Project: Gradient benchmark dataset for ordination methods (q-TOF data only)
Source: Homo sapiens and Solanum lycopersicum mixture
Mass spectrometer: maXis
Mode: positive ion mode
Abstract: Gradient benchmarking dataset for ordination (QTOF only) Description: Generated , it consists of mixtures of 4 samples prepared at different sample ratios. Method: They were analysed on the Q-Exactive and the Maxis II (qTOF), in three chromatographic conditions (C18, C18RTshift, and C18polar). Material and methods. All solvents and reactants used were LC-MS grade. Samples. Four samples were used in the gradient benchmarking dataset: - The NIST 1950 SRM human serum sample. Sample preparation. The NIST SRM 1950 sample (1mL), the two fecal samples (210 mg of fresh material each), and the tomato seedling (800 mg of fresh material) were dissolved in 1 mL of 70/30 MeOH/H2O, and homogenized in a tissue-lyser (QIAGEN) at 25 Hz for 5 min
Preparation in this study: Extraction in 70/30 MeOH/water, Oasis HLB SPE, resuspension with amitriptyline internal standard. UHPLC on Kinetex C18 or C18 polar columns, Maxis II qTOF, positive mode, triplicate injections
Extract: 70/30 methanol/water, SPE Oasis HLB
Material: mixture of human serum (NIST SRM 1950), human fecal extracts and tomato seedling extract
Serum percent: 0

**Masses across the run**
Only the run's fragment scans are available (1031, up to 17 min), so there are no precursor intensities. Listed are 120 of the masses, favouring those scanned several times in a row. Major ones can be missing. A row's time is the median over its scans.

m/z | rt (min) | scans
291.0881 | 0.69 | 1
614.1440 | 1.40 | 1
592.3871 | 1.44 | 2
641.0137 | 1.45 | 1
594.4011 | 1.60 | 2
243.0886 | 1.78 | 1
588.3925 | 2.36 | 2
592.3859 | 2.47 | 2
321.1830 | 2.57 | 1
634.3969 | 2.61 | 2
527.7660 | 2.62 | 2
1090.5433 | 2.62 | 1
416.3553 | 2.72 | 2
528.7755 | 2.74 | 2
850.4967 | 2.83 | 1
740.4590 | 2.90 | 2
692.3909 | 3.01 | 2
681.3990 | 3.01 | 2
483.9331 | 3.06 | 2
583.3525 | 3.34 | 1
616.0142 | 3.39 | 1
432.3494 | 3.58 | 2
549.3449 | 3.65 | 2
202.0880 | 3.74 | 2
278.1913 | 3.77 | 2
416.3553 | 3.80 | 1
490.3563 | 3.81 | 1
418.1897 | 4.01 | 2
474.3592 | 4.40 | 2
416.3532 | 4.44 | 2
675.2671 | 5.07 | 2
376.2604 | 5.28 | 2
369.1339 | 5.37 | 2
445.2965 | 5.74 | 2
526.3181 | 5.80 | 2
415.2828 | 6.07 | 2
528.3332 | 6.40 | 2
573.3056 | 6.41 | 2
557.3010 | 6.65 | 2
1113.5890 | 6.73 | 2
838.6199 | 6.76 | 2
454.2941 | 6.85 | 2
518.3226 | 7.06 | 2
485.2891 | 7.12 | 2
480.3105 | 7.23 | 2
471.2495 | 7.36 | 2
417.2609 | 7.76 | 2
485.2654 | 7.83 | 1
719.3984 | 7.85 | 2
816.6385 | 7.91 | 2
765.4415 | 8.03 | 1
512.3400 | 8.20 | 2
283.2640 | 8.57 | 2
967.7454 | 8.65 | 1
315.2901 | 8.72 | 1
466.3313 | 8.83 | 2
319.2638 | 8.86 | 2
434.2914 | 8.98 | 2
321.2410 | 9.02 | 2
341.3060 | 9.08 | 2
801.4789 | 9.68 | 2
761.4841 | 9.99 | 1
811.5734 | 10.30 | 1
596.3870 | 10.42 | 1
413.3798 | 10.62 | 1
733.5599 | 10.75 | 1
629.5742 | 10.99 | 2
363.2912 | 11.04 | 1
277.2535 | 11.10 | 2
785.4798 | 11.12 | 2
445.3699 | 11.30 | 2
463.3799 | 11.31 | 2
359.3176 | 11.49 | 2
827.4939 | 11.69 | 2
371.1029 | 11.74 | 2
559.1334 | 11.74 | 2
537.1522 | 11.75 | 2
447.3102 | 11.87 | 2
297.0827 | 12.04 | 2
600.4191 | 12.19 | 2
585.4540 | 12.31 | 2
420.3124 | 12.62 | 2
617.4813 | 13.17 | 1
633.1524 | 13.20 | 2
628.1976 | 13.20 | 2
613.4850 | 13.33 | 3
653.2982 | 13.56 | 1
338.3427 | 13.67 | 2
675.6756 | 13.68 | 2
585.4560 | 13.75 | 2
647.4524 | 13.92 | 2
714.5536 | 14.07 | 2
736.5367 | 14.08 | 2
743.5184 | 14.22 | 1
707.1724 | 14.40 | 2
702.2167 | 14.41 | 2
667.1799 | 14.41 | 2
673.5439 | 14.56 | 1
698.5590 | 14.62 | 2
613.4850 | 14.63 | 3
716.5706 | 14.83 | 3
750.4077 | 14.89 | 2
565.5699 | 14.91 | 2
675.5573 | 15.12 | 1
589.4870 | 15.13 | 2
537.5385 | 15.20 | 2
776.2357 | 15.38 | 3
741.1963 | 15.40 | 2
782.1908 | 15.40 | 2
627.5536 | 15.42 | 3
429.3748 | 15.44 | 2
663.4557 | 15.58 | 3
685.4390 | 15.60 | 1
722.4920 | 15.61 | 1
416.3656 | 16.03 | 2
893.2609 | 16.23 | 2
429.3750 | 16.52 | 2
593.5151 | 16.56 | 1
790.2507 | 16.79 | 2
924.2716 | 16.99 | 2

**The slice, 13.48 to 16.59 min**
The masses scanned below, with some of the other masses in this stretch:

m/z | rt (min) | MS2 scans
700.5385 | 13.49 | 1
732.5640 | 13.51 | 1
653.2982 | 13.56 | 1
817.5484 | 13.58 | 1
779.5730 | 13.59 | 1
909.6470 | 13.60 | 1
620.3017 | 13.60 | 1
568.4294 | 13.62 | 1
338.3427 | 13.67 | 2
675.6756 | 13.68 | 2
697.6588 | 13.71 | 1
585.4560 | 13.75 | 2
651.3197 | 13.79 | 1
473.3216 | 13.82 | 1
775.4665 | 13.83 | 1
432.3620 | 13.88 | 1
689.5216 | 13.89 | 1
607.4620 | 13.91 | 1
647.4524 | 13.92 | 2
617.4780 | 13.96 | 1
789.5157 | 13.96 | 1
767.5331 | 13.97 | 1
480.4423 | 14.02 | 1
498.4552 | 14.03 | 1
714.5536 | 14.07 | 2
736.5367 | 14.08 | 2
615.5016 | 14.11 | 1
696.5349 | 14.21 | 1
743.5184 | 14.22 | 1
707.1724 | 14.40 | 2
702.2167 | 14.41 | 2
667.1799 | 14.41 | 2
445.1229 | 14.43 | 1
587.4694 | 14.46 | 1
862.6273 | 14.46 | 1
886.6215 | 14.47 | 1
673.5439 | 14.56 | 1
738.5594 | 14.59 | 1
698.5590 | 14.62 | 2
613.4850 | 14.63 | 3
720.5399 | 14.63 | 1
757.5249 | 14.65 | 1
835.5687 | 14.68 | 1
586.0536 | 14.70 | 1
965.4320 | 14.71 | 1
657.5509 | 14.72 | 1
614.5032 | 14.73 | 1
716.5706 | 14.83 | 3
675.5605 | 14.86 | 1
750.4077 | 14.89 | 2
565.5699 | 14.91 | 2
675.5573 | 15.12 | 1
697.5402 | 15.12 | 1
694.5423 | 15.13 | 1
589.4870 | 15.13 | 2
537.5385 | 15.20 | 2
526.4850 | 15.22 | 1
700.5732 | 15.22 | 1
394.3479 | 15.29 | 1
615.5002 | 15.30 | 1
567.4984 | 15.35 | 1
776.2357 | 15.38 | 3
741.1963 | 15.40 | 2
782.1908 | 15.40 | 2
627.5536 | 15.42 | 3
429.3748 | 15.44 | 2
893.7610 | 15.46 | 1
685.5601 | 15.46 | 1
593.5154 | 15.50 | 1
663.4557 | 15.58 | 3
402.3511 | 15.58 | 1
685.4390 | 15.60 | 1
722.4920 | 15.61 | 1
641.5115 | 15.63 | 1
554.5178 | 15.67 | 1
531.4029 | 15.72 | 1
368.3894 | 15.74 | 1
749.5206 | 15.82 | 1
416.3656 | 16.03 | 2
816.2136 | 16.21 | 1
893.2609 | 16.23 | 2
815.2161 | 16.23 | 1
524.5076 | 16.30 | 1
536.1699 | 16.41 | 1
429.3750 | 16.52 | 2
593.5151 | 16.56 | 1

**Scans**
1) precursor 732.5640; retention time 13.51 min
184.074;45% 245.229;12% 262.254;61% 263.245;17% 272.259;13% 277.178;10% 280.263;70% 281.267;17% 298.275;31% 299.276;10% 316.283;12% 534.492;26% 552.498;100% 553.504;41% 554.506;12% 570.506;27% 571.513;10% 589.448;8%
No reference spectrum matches. Formula: undetermined. Neutral losses: C6H12O6 to 552.498.

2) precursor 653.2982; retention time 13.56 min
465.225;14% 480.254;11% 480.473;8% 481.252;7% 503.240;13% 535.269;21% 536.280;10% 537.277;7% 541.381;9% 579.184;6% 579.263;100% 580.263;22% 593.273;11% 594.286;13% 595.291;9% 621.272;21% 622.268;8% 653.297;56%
C37H41N4O7+; most likely C37H40N4O7 as [M+H]+. No structure assigned.
Peaks:
m/z 653.297 precursor
m/z 621.272 C36H37N4O6+ loss of CH4O
m/z 595.291 C35H39N4O5+ loss of C2H2O2
m/z 593.273 C35H37N4O5+ loss of C2H4O2
m/z 579.263 C34H35N4O5+ loss of C3H6O2
m/z 537.277 C34H37N2O4+
m/z 536.280 C35H38NO4+
m/z 503.240 C29H33N3O5+•
m/z 480.254 C32H34NO3+
m/z 465.225 C26H31N3O5+•

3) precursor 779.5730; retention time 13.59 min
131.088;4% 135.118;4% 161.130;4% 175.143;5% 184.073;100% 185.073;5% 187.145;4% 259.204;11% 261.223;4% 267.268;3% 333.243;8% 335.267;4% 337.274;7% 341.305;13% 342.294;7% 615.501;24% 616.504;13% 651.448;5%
A weak lead: SM 39:6;O3, C44H79N2O7P, [M+H]+.
Peaks:
m/z 651.448 C36H64N2O6P+
m/z 341.305 C21H41O3+
m/z 337.274 C21H37O3+
m/z 333.243 C21H33O3+
m/z 184.073 C5H15NO4P+
m/z 175.143 C8H19N2O2+

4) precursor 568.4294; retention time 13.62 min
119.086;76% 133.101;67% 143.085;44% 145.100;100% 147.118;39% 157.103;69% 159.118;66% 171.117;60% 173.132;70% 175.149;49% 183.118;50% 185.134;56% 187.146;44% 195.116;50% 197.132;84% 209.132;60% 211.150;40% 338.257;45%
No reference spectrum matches. Formula: undetermined. By mass alone: 173.132 C13H17+, 171.117 C13H15+, 133.101 C10H13+, 119.086 C9H11+.

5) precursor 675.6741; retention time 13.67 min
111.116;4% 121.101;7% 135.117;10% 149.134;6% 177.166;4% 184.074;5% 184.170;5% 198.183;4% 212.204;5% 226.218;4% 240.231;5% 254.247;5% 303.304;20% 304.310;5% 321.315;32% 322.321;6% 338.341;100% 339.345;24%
The ion is C44H87N2O2+. Likely class: Fatty Acyls.
Peaks:
m/z 338.341 C22H44NO+
m/z 321.315 C22H41O+
m/z 303.304 C22H39+
m/z 254.247 C16H32NO+
m/z 184.170 C11H22NO+
m/z 135.117 C10H15+
m/z 121.101 C9H13+
m/z 111.116 C8H15+

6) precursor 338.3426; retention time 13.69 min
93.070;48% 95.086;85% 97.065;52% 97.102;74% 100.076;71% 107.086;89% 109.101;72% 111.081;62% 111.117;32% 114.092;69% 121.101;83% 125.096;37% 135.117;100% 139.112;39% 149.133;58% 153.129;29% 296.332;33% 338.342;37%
The ion is C22H44NO+. Likely class: Fatty Acyls.
Peaks:
m/z 338.342 precursor
m/z 296.332 C20H42N+ loss of C2H2O
m/z 149.133 C11H17+
m/z 139.112 C9H15O+
m/z 135.117 C10H15+
m/z 125.096 C8H13O+
m/z 121.101 C9H13+
m/z 114.092 C6H12NO+
m/z 111.117 C8H15+
m/z 111.081 C7H11O+
m/z 109.101 C8H13+
m/z 107.086 C8H11+
m/z 100.076 C5H10NO+
m/z 97.102 C7H13+
m/z 97.065 C6H9O+
m/z 95.086 C7H11+
m/z 93.070 C7H9+

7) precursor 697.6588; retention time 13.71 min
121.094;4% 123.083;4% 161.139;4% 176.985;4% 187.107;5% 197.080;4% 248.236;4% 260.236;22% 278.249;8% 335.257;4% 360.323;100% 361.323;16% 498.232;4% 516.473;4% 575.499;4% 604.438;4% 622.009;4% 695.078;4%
The ion is C44H86N2NaO2+. Another ion of the same compound would help confirm this.
Peaks:
m/z 361.323 C23H41N2O+
m/z 360.323 C22H43NNaO+
m/z 278.249 C18H32NO+
m/z 260.236 C18H30N+
m/z 248.236 C15H31NNa+

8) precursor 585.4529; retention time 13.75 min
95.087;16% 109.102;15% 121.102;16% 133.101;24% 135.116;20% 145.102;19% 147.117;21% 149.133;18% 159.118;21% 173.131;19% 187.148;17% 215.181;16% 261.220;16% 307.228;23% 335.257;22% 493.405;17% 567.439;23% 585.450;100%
The ion is C37H61O5+. Likely class: Glycerolipids.
Peaks:
m/z 585.450 precursor
m/z 567.439 C37H59O4+ loss of H2O
m/z 493.405 C34H53O2+ loss of C3H8O3
m/z 335.257 C21H35O3+
m/z 307.228 C19H31O3+
m/z 215.181 C16H23+
m/z 187.148 C14H19+
m/z 159.118 C12H15+
m/z 149.133 C11H17+
m/z 147.117 C11H15+
m/z 145.102 C11H13+
m/z 135.116 C10H15+
m/z 133.101 C10H13+
m/z 121.102 C9H13+
m/z 109.102 C8H13+

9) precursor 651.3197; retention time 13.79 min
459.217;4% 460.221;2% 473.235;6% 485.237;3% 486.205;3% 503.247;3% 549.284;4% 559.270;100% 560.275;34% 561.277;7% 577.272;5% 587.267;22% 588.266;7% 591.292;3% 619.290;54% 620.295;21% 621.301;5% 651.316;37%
C38H43N4O6+; most likely C38H42N4O6 as [M+H]+. No structure assigned. Likely class: Tetrapyrroles and derivatives.
Peaks:
m/z 651.316 precursor
m/z 619.290 C37H39N4O5+ loss of CH4O
m/z 587.267 C36H35N4O4+
m/z 577.272 C36H37N2O5+ loss of C2H6N2O
m/z 559.270 C35H35N4O3+ loss of C3H8O3

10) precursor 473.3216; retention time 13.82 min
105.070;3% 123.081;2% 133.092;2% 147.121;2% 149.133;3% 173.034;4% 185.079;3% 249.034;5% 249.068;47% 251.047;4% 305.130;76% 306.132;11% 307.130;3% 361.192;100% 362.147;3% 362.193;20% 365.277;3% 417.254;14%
C29H46O3P+; most likely C29H45O3P as [M+H]+. No structure assigned. Likely class: Benzene and substituted derivatives.
Structure candidates for C29H45O3P [M+H]+, most likely first:
CC(C)(C)c1ccc(OP(C)(=O)Oc2ccc(C(C)(C)C)cc2C(C)(C)C)c(C(C)(C)C)c1, p=25%
bis(2,4-ditert-butylphenyl) methyl phosphite, COP(Oc1ccc(C(C)(C)C)cc1C(C)(C)C)Oc1ccc(C(C)(C)C)cc1C(C)(C)C, p=14%
Cc1cc(C(C)(C)C)c(OP(O)Oc2ccc(C(C)(C)C)cc2C(C)(C)C)c(C(C)(C)C)c1, p=11%
something else, p=50%
Peaks:
m/z 417.254 C25H38O3P+ loss of C4H8
m/z 361.192 C21H30O3P+
m/z 305.130 C17H22O3P+
m/z 249.068 C13H14O3P+

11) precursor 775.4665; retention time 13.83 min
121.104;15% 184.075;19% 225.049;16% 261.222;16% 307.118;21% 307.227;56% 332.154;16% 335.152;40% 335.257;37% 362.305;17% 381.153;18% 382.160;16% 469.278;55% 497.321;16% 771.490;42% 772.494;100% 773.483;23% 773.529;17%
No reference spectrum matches. Formula: undetermined.

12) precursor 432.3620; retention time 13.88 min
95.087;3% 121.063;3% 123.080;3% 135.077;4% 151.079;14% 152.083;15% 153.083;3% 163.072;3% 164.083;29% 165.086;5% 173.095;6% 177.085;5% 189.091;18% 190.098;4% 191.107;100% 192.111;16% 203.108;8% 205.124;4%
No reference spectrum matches. Candidate ion formulas, none certain: C24H51NO3P+ 0.18.

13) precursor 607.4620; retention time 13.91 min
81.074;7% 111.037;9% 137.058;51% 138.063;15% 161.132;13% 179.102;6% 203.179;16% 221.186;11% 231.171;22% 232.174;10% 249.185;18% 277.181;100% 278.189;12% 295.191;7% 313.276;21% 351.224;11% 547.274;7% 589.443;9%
Tentative composition C36H63O7+. This scan alone may not settle the call.
Peaks:
m/z 295.191 C17H27O4+
m/z 278.189 C17H26O3+•
m/z 277.181 C17H25O3+
m/z 249.185 C16H25O2+
m/z 203.179 C15H23+
m/z 161.132 C12H17+

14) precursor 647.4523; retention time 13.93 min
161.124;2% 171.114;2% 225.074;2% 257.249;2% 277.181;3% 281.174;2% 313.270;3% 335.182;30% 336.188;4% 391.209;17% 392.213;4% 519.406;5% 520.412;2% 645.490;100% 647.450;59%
Tentative composition C36H64NaO8+.

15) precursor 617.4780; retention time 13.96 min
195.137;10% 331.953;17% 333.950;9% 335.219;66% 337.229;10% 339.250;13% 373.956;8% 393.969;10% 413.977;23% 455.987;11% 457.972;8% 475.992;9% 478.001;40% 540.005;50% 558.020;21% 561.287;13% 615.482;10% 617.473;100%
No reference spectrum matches. Formula: undetermined.

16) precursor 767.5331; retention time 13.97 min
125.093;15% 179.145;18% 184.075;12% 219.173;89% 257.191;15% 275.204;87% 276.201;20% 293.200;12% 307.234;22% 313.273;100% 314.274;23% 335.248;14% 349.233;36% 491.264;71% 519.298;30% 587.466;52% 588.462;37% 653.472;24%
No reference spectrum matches. Formula: undetermined. Neutral losses: C6H12O6 to 587.466.

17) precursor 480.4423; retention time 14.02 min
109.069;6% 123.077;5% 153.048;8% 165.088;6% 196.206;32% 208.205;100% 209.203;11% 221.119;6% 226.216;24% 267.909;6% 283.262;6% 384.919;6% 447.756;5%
C30H58NO3+; most likely C30H57NO3 as [M+H]+. No structure assigned. Likely class: Sphingolipids.
Peaks:
m/z 226.216 C14H28NO+
m/z 208.205 C14H26N+
m/z 196.206 C13H26N+

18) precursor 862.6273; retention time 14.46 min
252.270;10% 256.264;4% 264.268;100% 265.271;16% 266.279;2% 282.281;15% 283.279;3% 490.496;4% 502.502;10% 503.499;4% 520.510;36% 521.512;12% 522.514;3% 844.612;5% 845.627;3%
C46H88NO13+; most likely C46H87NO13 as [M+H]+. No structure assigned. Likely class: Sphingolipids.
Peaks:
m/z 844.612 C46H86NO12+ loss of H2O
m/z 520.510 C34H66NO2+
m/z 282.281 C18H36NO+
m/z 264.268 C18H34N+

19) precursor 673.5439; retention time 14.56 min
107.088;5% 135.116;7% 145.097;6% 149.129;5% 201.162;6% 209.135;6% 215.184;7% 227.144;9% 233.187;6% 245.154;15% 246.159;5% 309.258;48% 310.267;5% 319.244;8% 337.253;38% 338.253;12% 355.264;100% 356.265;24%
C42H73O6+; most likely C42H72O6 as [M+H]+. No structure assigned. Likely class: Steroids and steroid derivatives.
Structure candidates for C42H72O6 [M+H]+, most likely first:
CCCCCCC(O)CCCCCCCCCCC(=O)OC1CCC2(C)C(CCC3C2CC(=O)C2(C)C(C(C)CCC(=O)O)CCC32)C1 (in silico), p=9%
CCCCCCCCC=CCCCCCCCC(=O)OC1CCC2(C)C(C1)CC(O)C1C2CC(O)C2(C)C(C(C)CCC(=O)O)CCC12, p=7%
something else, p=84%
Peaks:
m/z 355.264 C24H35O2+
m/z 337.253 C24H33O+
m/z 319.244 C24H31+
m/z 309.258 C23H33+
m/z 245.154 C16H21O2+
m/z 227.144 C16H19O+
m/z 135.116 C10H15+

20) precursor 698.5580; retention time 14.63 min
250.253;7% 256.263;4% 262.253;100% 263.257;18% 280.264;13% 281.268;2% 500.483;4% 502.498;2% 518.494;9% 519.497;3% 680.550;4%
C40H76NO8+; most likely C40H75NO8 as [M+H]+. No structure assigned. Likely class: Sphingolipids.
Peaks:
m/z 518.494 C34H64NO2+
m/z 500.483 C34H62NO+
m/z 280.264 C18H34NO+
m/z 262.253 C18H32N+
m/z 250.253 C17H32N+

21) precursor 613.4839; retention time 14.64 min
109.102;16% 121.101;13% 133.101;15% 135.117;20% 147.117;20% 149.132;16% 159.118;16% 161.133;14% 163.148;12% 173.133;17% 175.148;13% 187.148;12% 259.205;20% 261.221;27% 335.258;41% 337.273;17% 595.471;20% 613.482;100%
The ion is C39H65O5+. Likely class: Glycerolipids.
Peaks:
m/z 613.482 precursor
m/z 595.471 C39H63O4+ loss of H2O
m/z 337.273 C21H37O3+
m/z 335.258 C21H35O3+
m/z 261.221 C18H29O+
m/z 259.205 C18H27O+
m/z 187.148 C14H19+
m/z 175.148 C13H19+
m/z 173.133 C13H17+
m/z 163.148 C12H19+
m/z 161.133 C12H17+
m/z 159.118 C12H15+
m/z 149.132 C11H17+
m/z 147.117 C11H15+
m/z 135.117 C10H15+
m/z 133.101 C10H13+
m/z 121.101 C9H13+
m/z 109.102 C8H13+

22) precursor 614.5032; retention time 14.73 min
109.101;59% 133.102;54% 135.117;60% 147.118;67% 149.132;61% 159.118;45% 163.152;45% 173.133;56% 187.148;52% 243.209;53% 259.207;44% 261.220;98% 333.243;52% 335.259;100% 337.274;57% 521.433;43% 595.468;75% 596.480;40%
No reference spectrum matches. Formula: undetermined. By mass alone: 173.133 C13H17+, 149.132 C11H17+, 147.118 C11H15+, 135.117 C10H15+, 133.102 C10H13+, 109.101 C8H13+.

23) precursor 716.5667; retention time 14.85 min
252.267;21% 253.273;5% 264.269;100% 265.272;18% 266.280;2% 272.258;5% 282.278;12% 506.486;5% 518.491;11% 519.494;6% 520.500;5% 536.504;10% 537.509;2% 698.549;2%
Lipid HexCer 34:1;O3 (C40H77NO9, [M+H]+); chains and positions are not fixed.
Peaks:
m/z 536.504 C34H66NO3+
m/z 519.494 C38H63+
m/z 282.278 C18H36NO+
m/z 272.258 C16H34NO2+
m/z 264.269 C18H34N+

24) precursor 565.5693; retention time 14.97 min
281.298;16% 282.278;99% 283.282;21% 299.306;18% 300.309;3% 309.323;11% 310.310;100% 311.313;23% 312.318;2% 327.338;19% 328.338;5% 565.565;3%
C36H73N2O2+; most likely C36H72N2O2 as [M+H]+. No structure assigned. Likely class: Fatty Acyls.
Structure candidates for C36H72N2O2 [M+H]+, most likely first:
N-[2-(hexadecanoylamino)ethyl]octadecanamide, CCCCCCCCCCCCCCCCCC(=O)NCCNC(=O)CCCCCCCCCCCCCCC, p=60%
something else, p=40%
Peaks:
m/z 565.565 precursor
m/z 327.338 C20H43N2O+
m/z 310.310 C20H40NO+
m/z 299.306 C18H39N2O+
m/z 282.278 C18H36NO+

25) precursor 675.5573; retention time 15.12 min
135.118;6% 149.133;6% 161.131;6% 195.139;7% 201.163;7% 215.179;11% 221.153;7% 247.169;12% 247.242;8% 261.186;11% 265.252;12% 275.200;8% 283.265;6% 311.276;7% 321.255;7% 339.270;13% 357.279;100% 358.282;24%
The ion is C42H75O6+. Likely class: Steroids and steroid derivatives.
Peaks:
m/z 357.279 C24H37O2+
m/z 339.270 C24H35O+
m/z 275.200 C18H27O2+
m/z 265.252 C18H33O+
m/z 261.186 C17H25O2+
m/z 247.242 C18H31+
m/z 247.169 C16H23O2+
m/z 221.153 C14H21O2+
m/z 215.179 C16H23+
m/z 201.163 C15H21+
m/z 195.139 C12H19O2+
m/z 149.133 C11H17+

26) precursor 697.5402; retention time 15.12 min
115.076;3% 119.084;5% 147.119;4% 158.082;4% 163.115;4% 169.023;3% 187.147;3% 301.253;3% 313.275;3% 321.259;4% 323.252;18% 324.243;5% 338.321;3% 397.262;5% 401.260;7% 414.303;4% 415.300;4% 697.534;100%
Tentative composition C42H74NaO6+. This scan alone may not settle the call.

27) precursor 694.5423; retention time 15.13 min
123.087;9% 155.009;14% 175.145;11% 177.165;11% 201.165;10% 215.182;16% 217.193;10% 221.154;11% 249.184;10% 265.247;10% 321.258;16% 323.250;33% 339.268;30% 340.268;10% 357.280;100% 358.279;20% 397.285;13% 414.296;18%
Tentatively CCCCCC=CCC=CCCCCCCCC(=O)OC1CCC2(C)C(CCC3C2CC(O)C2(C)C(C(C)CCC(=O)NCC(=O)O)CCC32)C1 or a related isomer (C44H73NO6, [M+H-H2O]+). This scan alone may not settle the call.
Peaks:
m/z 397.285 C22H39NO5+•
m/z 357.280 C24H37O2+
m/z 339.268 C24H35O+
m/z 321.258 C24H33+
m/z 249.184 C16H25O2+
m/z 221.154 C14H21O2+
m/z 201.165 C15H21+
m/z 177.165 C13H21+

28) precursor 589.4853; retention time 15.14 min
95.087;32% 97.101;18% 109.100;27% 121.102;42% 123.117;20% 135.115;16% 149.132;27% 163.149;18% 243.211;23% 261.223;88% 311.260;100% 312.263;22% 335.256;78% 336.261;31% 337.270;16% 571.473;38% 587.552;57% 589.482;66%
Tentative composition C37H65O5+. This scan alone may not settle the call.

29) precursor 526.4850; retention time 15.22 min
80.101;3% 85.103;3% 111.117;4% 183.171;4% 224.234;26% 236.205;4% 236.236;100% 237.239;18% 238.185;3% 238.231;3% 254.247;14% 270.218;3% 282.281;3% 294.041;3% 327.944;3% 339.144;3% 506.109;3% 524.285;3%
Tentative composition C32H64NO4+. This scan alone may not settle the call.
Peaks:
m/z 254.247 C16H32NO+
m/z 236.236 C16H30N+

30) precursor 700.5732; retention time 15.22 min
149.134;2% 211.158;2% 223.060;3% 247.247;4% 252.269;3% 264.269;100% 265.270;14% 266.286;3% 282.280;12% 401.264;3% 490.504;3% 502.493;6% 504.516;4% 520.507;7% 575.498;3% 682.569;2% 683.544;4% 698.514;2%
Lipid: HexCer 18:1;O2/16:0 (C40H77NO8, [M+H]+).
Peaks:
m/z 282.280 C18H36NO+
m/z 264.269 C18H34N+

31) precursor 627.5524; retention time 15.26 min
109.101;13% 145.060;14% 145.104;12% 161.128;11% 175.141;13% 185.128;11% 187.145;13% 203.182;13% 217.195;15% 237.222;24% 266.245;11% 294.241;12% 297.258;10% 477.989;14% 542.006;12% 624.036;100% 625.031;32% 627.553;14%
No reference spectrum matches. Formula: undetermined. By mass alone: 109.101 C8H13+.

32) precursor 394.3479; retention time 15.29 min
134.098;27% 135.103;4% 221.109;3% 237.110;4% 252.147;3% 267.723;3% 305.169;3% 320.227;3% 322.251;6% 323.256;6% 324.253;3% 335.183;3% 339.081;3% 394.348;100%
The ion is C28H44N+. This scan alone may not settle the call.

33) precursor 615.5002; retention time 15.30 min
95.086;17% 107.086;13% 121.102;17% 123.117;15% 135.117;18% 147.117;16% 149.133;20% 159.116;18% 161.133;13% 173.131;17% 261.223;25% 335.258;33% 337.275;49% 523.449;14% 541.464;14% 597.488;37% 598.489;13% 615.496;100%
The ion is C39H67O5+.
Peaks:
m/z 615.496 precursor
m/z 597.488 C39H65O4+ loss of H2O
m/z 541.464 C36H61O3+ loss of C3H6O2
m/z 523.449 C36H59O2+ loss of C3H8O3
m/z 337.275 C21H37O3+
m/z 335.258 C21H35O3+
m/z 161.133 C12H17+
m/z 149.133 C11H17+
m/z 147.117 C11H15+
m/z 135.117 C10H15+
m/z 123.117 C9H15+
m/z 121.102 C9H13+
m/z 107.086 C8H11+
m/z 95.086 C7H11+

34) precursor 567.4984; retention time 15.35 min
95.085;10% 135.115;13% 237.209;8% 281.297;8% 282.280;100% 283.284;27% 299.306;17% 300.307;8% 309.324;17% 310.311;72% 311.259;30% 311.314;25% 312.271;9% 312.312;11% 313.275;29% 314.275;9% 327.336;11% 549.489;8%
The ion is C35H67O5+. Some main peaks are unassigned, so the spectrum may be mixed.

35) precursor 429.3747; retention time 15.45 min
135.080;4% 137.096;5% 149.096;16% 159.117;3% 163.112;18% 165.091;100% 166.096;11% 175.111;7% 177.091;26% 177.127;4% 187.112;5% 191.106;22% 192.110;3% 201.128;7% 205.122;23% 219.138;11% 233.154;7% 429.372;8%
The ion is C29H49O2+. Likely class: Prenol lipids.
Peaks:
m/z 429.372 precursor
m/z 233.154 C15H21O2+
m/z 219.138 C14H19O2+
m/z 205.122 C13H17O2+
m/z 201.128 C14H17O+
m/z 191.106 C12H15O2+
m/z 187.112 C13H15O+
m/z 177.091 C11H13O2+
m/z 175.111 C12H15O+
m/z 165.091 C10H13O2+
m/z 163.112 C11H15O+
m/z 149.096 C10H13O+
m/z 137.096 C9H13O+
m/z 135.080 C9H11O+

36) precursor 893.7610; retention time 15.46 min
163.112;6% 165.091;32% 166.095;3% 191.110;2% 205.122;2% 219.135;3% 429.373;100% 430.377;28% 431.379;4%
The ion is C58H101O6+.
Peaks:
m/z 429.373 C29H49O2+
m/z 165.091 C10H13O2+
m/z 163.112 C11H15O+

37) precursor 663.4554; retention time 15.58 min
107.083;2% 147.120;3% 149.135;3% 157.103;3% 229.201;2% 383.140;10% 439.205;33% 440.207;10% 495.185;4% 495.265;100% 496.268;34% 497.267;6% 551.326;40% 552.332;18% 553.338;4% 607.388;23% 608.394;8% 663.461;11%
Tentative composition C42H64O4P+. Another ion of the same compound would help confirm this.
Peaks:
m/z 663.461 precursor
m/z 495.265 C30H40O4P+
m/z 439.205 C26H32O4P+
m/z 383.140 C22H24O4P+

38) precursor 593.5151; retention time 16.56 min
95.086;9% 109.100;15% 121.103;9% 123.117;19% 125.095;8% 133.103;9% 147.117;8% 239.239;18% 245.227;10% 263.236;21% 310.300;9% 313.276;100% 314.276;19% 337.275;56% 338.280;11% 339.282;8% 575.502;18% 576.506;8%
C37H69O5+; most likely C37H68O5 as [M+H]+. No structure assigned. Likely class: Glycerolipids.
Peaks:
m/z 575.502 C37H67O4+ loss of H2O
m/z 337.275 C21H37O3+
m/z 313.276 C19H37O3+
m/z 263.236 C18H31O+
m/z 245.227 C18H29+
m/z 147.117 C11H15+
m/z 123.117 C9H15+
m/z 95.086 C7H11+

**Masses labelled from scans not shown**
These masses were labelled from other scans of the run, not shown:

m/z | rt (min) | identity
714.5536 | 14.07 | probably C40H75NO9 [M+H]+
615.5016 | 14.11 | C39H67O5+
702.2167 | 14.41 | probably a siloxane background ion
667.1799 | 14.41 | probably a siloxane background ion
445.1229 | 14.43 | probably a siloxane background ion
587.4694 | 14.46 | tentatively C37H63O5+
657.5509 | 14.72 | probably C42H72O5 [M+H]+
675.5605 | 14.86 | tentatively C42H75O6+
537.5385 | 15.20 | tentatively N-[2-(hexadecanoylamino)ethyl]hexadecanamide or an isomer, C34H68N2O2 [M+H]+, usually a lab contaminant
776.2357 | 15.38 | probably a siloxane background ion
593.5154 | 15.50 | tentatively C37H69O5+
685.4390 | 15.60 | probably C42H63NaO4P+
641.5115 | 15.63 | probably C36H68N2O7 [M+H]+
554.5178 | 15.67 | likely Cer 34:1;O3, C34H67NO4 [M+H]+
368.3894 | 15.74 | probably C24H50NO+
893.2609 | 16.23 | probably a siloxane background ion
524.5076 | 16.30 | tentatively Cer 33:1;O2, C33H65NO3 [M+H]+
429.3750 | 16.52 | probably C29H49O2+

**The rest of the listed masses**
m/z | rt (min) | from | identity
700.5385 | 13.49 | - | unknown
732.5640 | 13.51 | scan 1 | unknown
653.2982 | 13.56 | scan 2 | probably C37H40N4O7 [M+H]+
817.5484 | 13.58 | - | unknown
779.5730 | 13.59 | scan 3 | tentatively SM 39:6;O3, C44H79N2O7P [M+H]+
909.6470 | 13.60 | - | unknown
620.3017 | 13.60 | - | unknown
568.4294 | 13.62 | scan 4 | unknown
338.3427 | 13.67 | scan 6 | C22H44NO+
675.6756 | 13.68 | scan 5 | C44H87N2O2+
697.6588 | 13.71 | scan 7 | probably C44H86N2NaO2+
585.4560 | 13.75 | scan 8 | C37H61O5+
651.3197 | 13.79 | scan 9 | probably C38H42N4O6 [M+H]+
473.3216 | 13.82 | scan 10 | probably C29H45O3P [M+H]+
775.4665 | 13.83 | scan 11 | unknown
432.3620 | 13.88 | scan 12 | unknown
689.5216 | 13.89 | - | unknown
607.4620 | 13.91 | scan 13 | tentatively C36H63O7+
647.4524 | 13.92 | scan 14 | tentatively C36H64NaO8+
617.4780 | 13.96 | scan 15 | unknown
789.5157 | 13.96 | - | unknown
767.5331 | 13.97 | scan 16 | unknown
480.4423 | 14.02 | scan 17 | probably C30H57NO3 [M+H]+
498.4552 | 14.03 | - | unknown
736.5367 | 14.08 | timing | probably [M+Na]+ of the molecule that gives 714.5536 (C40H75NO9)
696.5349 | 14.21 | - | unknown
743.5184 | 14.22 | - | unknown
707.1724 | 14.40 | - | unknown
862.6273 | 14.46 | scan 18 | probably C46H87NO13 [M+H]+
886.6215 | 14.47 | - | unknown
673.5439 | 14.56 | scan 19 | probably C42H72O6 [M+H]+
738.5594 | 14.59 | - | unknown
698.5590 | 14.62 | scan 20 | probably C40H75NO8 [M+H]+
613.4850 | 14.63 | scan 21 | C39H65O5+
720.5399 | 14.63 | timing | probably [M+Na]+ of the molecule that gives 698.5590 (C40H75NO8)
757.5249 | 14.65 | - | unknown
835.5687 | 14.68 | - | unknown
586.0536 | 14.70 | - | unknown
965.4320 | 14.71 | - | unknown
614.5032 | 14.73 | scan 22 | unknown
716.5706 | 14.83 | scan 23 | HexCer 34:1;O3, C40H77NO9 [M+H]+
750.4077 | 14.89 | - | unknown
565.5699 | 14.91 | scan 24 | probably C36H72N2O2 [M+H]+
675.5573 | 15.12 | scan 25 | C42H75O6+
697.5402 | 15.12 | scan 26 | tentatively C42H74NaO6+
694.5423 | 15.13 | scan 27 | tentatively CCCCCC=CCC=CCCCCCCCC(=O)OC1CCC2(C)C(CCC3C2CC(O)C2(C)C(C(C)CCC(=O)NCC(=O)O)CCC32)C1 or an isomer, C44H73NO6 [M+H-H2O]+
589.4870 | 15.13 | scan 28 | tentatively C37H65O5+
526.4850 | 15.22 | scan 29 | tentatively C32H64NO4+
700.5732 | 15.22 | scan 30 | HexCer 18:1;O2/16:0, C40H77NO8 [M+H]+
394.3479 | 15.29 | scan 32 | probably C28H44N+
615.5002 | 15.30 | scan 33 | C39H67O5+
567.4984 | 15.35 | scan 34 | probably C35H67O5+ (the spectrum may be mixed)
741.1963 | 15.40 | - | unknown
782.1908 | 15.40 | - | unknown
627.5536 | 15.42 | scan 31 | unknown
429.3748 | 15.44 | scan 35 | C29H49O2+
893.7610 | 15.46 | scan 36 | C58H101O6+
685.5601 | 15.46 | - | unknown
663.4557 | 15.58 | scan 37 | tentatively C42H64O4P+
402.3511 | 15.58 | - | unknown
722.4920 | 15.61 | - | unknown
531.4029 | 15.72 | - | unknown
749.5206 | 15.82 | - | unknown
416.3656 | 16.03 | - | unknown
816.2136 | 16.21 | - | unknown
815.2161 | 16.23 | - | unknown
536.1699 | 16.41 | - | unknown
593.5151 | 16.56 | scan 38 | probably C37H68O5 [M+H]+

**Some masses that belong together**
- At 14.07 min, 2 masses probably come from one molecule, C40H75NO9: 714.5536 [M+H]+ and 736.5367 [M+Na]+.
- At 14.62 min, 2 masses probably come from one molecule, C40H75NO8: 698.5590 [M+H]+ and 720.5399 [M+Na]+.